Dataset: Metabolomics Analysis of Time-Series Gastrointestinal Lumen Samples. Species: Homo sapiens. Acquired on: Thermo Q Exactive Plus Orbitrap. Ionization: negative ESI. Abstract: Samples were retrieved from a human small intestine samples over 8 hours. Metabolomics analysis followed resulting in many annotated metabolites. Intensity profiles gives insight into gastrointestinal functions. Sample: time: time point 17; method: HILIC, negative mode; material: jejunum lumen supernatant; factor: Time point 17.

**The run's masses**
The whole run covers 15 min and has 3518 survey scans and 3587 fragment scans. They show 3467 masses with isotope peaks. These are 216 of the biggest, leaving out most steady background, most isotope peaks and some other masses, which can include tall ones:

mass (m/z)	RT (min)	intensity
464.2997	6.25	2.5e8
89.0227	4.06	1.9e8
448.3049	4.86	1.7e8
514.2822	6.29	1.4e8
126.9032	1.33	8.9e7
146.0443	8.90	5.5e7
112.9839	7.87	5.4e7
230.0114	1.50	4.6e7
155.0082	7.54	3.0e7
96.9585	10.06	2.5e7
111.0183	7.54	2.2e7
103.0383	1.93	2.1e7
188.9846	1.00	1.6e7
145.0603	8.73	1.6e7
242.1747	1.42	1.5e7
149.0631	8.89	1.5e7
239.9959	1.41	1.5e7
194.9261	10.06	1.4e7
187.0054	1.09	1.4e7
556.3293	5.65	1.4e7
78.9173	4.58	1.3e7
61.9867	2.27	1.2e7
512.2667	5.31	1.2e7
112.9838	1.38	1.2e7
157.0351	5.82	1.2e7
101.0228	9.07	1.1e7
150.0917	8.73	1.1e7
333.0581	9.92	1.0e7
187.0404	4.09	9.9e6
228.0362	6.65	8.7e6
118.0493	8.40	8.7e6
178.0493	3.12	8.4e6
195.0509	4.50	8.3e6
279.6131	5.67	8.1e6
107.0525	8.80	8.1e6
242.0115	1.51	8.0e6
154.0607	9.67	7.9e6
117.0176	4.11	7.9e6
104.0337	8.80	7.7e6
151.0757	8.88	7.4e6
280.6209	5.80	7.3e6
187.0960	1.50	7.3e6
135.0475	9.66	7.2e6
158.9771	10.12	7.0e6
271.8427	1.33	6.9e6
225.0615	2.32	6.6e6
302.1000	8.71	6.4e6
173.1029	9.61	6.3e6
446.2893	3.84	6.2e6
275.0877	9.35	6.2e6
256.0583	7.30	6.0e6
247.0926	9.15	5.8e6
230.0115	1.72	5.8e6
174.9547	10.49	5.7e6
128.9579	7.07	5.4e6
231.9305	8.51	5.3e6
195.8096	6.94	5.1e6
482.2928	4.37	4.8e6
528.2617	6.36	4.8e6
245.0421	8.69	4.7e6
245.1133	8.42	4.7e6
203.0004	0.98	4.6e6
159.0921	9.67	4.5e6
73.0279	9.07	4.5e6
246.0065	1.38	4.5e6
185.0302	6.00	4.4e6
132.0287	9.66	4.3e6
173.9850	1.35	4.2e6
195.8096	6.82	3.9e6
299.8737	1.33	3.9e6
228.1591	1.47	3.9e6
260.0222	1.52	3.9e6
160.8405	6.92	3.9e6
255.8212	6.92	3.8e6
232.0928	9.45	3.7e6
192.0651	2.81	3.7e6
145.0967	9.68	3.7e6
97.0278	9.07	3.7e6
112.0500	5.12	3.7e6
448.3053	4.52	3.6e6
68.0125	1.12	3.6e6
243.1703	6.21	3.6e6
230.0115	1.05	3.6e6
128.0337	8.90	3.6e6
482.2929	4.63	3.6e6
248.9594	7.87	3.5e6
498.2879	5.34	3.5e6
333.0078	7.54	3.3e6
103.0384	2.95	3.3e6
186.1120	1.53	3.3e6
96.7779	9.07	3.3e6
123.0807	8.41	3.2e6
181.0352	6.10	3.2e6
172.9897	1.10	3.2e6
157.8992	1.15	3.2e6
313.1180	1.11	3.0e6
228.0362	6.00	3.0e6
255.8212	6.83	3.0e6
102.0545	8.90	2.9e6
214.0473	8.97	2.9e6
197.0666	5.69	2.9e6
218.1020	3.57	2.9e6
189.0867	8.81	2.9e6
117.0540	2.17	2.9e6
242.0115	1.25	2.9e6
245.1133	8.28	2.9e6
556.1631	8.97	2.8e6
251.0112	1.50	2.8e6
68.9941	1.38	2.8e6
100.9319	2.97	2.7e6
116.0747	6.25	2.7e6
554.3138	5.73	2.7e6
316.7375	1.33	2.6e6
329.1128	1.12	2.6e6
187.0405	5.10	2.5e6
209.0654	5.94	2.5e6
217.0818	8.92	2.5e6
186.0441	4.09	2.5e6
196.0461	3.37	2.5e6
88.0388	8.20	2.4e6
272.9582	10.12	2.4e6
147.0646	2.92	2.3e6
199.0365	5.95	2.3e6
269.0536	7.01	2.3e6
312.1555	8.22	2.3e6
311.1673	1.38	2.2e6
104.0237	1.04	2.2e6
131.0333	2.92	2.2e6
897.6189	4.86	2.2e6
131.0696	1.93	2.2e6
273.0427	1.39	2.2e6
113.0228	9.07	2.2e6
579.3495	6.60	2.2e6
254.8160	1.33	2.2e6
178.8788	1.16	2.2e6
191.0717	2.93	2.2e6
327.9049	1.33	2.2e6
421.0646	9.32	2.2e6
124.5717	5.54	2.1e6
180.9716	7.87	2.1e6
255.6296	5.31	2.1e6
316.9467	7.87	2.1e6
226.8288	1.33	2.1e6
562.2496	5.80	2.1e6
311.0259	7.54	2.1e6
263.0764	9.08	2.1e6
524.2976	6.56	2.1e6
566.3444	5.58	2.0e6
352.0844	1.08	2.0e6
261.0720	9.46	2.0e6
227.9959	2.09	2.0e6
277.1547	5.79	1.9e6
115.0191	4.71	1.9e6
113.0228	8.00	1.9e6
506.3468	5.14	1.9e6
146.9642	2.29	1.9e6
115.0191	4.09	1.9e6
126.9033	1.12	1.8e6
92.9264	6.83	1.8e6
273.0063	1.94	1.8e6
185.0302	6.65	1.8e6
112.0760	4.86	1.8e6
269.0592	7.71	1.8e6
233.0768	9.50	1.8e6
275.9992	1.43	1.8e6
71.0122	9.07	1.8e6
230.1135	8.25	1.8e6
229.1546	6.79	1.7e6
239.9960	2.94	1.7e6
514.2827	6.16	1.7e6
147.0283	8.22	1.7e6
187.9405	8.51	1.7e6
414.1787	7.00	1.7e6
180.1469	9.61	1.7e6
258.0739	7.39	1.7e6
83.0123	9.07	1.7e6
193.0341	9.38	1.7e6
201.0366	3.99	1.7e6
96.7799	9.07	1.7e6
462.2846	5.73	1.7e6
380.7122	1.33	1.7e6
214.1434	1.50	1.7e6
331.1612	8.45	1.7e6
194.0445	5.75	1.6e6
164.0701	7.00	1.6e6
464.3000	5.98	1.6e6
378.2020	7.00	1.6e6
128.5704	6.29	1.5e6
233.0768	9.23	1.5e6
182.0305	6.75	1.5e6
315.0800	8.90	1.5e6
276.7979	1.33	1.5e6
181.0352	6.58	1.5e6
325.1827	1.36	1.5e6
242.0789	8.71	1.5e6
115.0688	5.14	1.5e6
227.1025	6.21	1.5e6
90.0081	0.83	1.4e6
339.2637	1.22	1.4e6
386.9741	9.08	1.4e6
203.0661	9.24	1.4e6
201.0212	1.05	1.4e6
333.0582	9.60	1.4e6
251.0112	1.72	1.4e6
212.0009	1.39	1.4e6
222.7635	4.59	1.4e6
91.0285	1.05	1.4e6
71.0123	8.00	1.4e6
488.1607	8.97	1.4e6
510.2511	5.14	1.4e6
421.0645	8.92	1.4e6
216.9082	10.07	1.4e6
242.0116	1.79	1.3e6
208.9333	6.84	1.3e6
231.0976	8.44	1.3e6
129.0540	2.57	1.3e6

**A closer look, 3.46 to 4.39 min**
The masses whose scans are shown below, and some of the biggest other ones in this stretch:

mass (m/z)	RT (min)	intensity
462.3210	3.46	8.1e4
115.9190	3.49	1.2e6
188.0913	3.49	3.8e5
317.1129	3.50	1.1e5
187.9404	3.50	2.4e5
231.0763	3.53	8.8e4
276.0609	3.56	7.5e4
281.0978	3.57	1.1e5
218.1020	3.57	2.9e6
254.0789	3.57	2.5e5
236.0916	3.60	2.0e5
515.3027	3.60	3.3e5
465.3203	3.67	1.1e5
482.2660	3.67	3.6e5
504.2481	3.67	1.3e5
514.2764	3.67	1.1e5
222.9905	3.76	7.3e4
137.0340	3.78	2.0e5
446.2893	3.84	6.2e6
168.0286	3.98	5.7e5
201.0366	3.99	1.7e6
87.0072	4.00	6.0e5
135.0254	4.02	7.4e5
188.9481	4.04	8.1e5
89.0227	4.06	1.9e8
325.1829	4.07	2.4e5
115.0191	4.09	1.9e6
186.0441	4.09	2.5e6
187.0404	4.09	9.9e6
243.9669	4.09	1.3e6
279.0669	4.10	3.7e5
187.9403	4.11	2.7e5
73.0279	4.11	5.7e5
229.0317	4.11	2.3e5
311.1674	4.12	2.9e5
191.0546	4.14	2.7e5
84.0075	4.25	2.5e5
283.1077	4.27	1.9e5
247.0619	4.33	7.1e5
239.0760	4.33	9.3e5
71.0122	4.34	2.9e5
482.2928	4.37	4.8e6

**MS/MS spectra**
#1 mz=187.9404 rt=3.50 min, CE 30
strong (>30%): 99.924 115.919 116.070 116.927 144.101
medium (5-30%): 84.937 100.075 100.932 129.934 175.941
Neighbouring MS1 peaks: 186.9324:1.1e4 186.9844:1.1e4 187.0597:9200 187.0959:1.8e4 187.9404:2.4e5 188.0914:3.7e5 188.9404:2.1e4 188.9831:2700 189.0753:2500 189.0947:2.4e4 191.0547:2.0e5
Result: Likely inorganic or metal-containing ion. The spectrum may be mixed.

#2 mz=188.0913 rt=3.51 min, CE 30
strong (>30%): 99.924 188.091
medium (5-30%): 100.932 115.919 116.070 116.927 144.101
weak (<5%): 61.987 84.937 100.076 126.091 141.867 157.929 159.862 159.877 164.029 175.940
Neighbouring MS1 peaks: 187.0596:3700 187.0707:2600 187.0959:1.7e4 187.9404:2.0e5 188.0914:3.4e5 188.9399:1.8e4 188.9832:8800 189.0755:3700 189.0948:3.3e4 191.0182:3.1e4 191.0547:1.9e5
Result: C8H14NO4-; most likely C8H15NO4 as [M-H]-. No structure assigned.

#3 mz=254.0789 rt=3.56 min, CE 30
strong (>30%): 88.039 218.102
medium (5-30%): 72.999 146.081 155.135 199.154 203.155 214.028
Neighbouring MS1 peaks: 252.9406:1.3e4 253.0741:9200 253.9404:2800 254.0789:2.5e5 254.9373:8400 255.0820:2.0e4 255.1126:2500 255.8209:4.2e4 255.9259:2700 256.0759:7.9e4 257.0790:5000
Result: [M+Cl]- of C9H17NO5: pantothenic acid, CC(C)(CO)C(O)C(=O)NCCC(=O)O. Likely class: Organooxygen compounds.
Annotated peaks:
  88.039 C3H6NO2-
  146.081 C6H12NO3-
  218.102 C9H16NO5- loss of HCl
Candidates for C9H17NO5 [M+Cl]-, with the chance of each:
  pantothenic acid, CC(C)(CO)C(O)C(=O)NCCC(=O)O, p=0.94
  none of these, p=0.06

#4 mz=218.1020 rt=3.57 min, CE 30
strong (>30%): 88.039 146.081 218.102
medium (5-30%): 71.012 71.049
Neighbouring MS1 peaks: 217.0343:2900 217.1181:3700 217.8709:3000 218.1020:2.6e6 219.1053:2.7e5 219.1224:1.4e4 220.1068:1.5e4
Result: Appears at about the same time as scan 3, and the two masses fit one molecule, C9H17NO5, as [M+Cl]- there and [M-H]- here. Level 2: pantothenic acid | C9H17NO5 | [M-H]- | CC(C)(CO)C(O)C(=O)NCCC(=O)O.
Annotated peaks:
  71.012 C3H3O2-
  71.049 C4H7O-
  88.039 C3H6NO2-
  146.081 C6H12NO3- loss of C3H4O2
  218.102 C9H16NO5- (precursor)

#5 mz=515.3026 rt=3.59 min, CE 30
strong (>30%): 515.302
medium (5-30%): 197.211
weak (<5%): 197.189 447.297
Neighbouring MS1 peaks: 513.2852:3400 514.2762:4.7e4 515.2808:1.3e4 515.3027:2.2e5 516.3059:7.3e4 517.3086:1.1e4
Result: Ion formula C27H47O7S-; adduct and structure open. This scan alone may not settle the call.

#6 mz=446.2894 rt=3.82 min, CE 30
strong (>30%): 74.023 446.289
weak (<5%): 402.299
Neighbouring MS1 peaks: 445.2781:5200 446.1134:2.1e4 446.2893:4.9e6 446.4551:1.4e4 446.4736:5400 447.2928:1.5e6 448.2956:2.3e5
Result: C26H40NO5-; most likely C26H41NO5 as [M-H]-. No structure assigned.
Annotated peaks:
  74.023 C2H4NO2-
  402.299 C25H40NO3- loss of CO2
  446.289 C26H40NO5- (precursor)
Candidates for C26H41NO5 [M-H]-, with the chance of each:
  7-oxo-glycolithocholate, CC(CCC(=O)NCC(=O)O)C1CCC2C3C(=O)CC4CC(O)CCC4(C)C3CCC12C, p=0.20
  CC(CCC(=O)NCC(=O)O)C1CCC2C3CCC4CC(=O)CCC4(C)C3CC(O)C12C (in silico), p=0.05
  none of these, p=0.75

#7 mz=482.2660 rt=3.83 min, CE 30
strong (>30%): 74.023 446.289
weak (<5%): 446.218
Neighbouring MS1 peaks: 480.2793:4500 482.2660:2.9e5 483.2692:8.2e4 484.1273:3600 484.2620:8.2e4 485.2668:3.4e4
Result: Ion formula probably C26H41ClNO5-. This scan alone may not settle the call.
Annotated peaks:
  74.023 C2H4NO2-
  446.289 C26H40NO5- loss of HCl
Candidates for C26H41NO5 [M+Cl]-, with the chance of each:
  7-oxo-glycolithocholate, CC(CCC(=O)NCC(=O)O)C1CCC2C3C(=O)CC4CC(O)CCC4(C)C3CCC12C, p=0.19
  none of these, p=0.81

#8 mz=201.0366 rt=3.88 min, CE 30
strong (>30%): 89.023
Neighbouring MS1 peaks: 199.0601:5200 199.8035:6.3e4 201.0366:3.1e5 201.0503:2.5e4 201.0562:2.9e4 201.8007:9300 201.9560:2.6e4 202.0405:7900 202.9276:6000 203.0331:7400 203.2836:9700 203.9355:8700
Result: Ion formula probably C6H10NaO6-. Another ion of the same compound would help confirm this.
Annotated peaks:
  89.023 C3H5O3-

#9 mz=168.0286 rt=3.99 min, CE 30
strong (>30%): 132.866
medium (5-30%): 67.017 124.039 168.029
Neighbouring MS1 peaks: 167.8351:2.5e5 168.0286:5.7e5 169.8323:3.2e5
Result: Ion formula C7H6NO4-; adduct and structure open. Much of the strong signal is not assigned to this ion.

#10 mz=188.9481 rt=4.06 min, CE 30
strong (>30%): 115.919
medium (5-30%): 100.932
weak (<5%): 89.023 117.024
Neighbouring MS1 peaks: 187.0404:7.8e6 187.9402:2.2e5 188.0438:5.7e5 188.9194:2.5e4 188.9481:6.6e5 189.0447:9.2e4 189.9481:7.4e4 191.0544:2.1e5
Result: Likely inorganic or metal-containing ion.

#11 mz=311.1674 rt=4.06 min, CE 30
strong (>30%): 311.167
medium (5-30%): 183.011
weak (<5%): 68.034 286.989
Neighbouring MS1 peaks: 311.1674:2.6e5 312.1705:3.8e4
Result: Ion formula probably C17H27O3S-.
Annotated peaks:
  183.011 C8H7O3S-
  311.167 C17H27O3S- (precursor)

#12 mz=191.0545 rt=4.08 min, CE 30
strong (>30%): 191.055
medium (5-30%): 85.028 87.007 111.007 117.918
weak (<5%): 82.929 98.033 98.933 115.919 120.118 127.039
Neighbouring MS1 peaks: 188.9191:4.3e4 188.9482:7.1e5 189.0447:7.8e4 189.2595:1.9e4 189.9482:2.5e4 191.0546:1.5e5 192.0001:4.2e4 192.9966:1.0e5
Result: Ion formula C7H11O6-; adduct and structure open. This scan alone may not settle the call.
Annotated peaks:
  85.028 C4H5O2-
  87.007 C3H3O3-
  111.007 C5H3O3-
  127.039 C6H7O3- loss of CH2O2 + H2O
  191.055 C7H11O6- (precursor)

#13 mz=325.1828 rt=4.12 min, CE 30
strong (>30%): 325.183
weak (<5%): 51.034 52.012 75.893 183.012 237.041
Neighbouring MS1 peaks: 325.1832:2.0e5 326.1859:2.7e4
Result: Ion formula C18H29O3S-; adduct and structure open. This scan alone may not settle the call.

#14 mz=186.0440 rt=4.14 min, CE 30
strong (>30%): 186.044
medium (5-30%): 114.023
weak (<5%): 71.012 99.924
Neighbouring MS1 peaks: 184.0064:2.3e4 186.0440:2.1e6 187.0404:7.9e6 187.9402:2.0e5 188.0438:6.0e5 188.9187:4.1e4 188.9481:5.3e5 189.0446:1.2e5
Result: Formula candidates: C7H9ClN3O-, score 0.18. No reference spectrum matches.

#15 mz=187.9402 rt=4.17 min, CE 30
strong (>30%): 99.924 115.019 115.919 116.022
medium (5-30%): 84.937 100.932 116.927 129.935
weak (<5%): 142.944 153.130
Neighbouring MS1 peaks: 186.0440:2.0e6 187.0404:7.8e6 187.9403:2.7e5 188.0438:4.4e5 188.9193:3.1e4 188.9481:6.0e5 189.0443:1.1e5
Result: Likely inorganic or metal-containing ion. The spectrum may be mixed.

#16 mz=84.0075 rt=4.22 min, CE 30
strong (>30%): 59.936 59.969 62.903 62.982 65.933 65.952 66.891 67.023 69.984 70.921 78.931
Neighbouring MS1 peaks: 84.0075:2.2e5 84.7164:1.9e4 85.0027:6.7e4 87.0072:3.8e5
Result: Likely inorganic or metal-containing ion.

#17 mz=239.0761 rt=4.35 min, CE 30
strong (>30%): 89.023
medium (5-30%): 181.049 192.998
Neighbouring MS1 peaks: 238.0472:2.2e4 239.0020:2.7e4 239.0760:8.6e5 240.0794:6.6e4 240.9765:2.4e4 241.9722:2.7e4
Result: Ion formula probably C8H15O8-. This scan alone may not settle the call.
Annotated peaks:
  89.023 C3H5O3-

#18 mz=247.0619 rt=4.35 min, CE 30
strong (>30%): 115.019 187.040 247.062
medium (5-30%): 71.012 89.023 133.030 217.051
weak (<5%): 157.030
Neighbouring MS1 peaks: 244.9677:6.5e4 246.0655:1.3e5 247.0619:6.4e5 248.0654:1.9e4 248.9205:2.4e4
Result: Neutral losses: CH2O to 217.051, C2H4O2 to 187.040, C5H8O4 to 115.019. Small ions: 89.023 C3H5O3-, 71.012 C3H3O2-. Formula: undetermined. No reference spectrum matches.

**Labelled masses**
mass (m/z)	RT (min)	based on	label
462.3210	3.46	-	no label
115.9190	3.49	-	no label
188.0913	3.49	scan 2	probably C8H15NO4 [M-H]-
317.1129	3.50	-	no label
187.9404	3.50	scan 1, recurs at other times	probably an inorganic or metal-containing ion (perhaps background, or a peak's tail)
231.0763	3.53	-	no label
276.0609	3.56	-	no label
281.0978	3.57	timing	probably [M+NO3]- of the molecule that gives 218.1020 (putatively pantothenic acid)
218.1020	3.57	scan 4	putatively pantothenic acid, C9H17NO5 [M-H]-
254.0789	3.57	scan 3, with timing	probably [M+Cl]- of the molecule that gives 218.1020 (putatively pantothenic acid)
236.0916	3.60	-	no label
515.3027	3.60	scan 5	probably C27H47O7S-
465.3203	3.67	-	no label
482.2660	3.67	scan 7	tentatively C26H41ClNO5-
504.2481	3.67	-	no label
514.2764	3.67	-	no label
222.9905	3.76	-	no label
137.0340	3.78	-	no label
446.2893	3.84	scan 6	probably C26H41NO5 [M-H]-
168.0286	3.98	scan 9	probably C7H6NO4- (the spectrum may be mixed)
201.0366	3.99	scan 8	tentatively C6H10NaO6-
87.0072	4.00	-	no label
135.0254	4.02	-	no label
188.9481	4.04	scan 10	probably an inorganic or metal-containing ion
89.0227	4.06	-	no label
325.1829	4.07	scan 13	probably C18H29O3S-
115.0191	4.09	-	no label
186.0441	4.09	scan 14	no label
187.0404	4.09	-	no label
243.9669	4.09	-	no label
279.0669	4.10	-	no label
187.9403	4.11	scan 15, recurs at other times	probably an inorganic or metal-containing ion (perhaps background, or a peak's tail)
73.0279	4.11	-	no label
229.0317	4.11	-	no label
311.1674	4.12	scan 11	tentatively C17H27O3S-
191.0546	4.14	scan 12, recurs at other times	probably C7H11O6- (perhaps background, or a peak's tail)
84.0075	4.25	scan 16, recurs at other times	probably an inorganic or metal-containing ion (perhaps background, or a peak's tail)
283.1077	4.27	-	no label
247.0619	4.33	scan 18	no label
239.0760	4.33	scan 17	tentatively C8H15O8-
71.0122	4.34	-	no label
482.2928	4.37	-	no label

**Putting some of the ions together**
- At 3.57 min, 3 masses probably come from one molecule, putatively pantothenic acid (C9H17NO5): 218.1020 [M-H]-, 254.0789 [M+Cl]- and 281.0978 [M+NO3]-.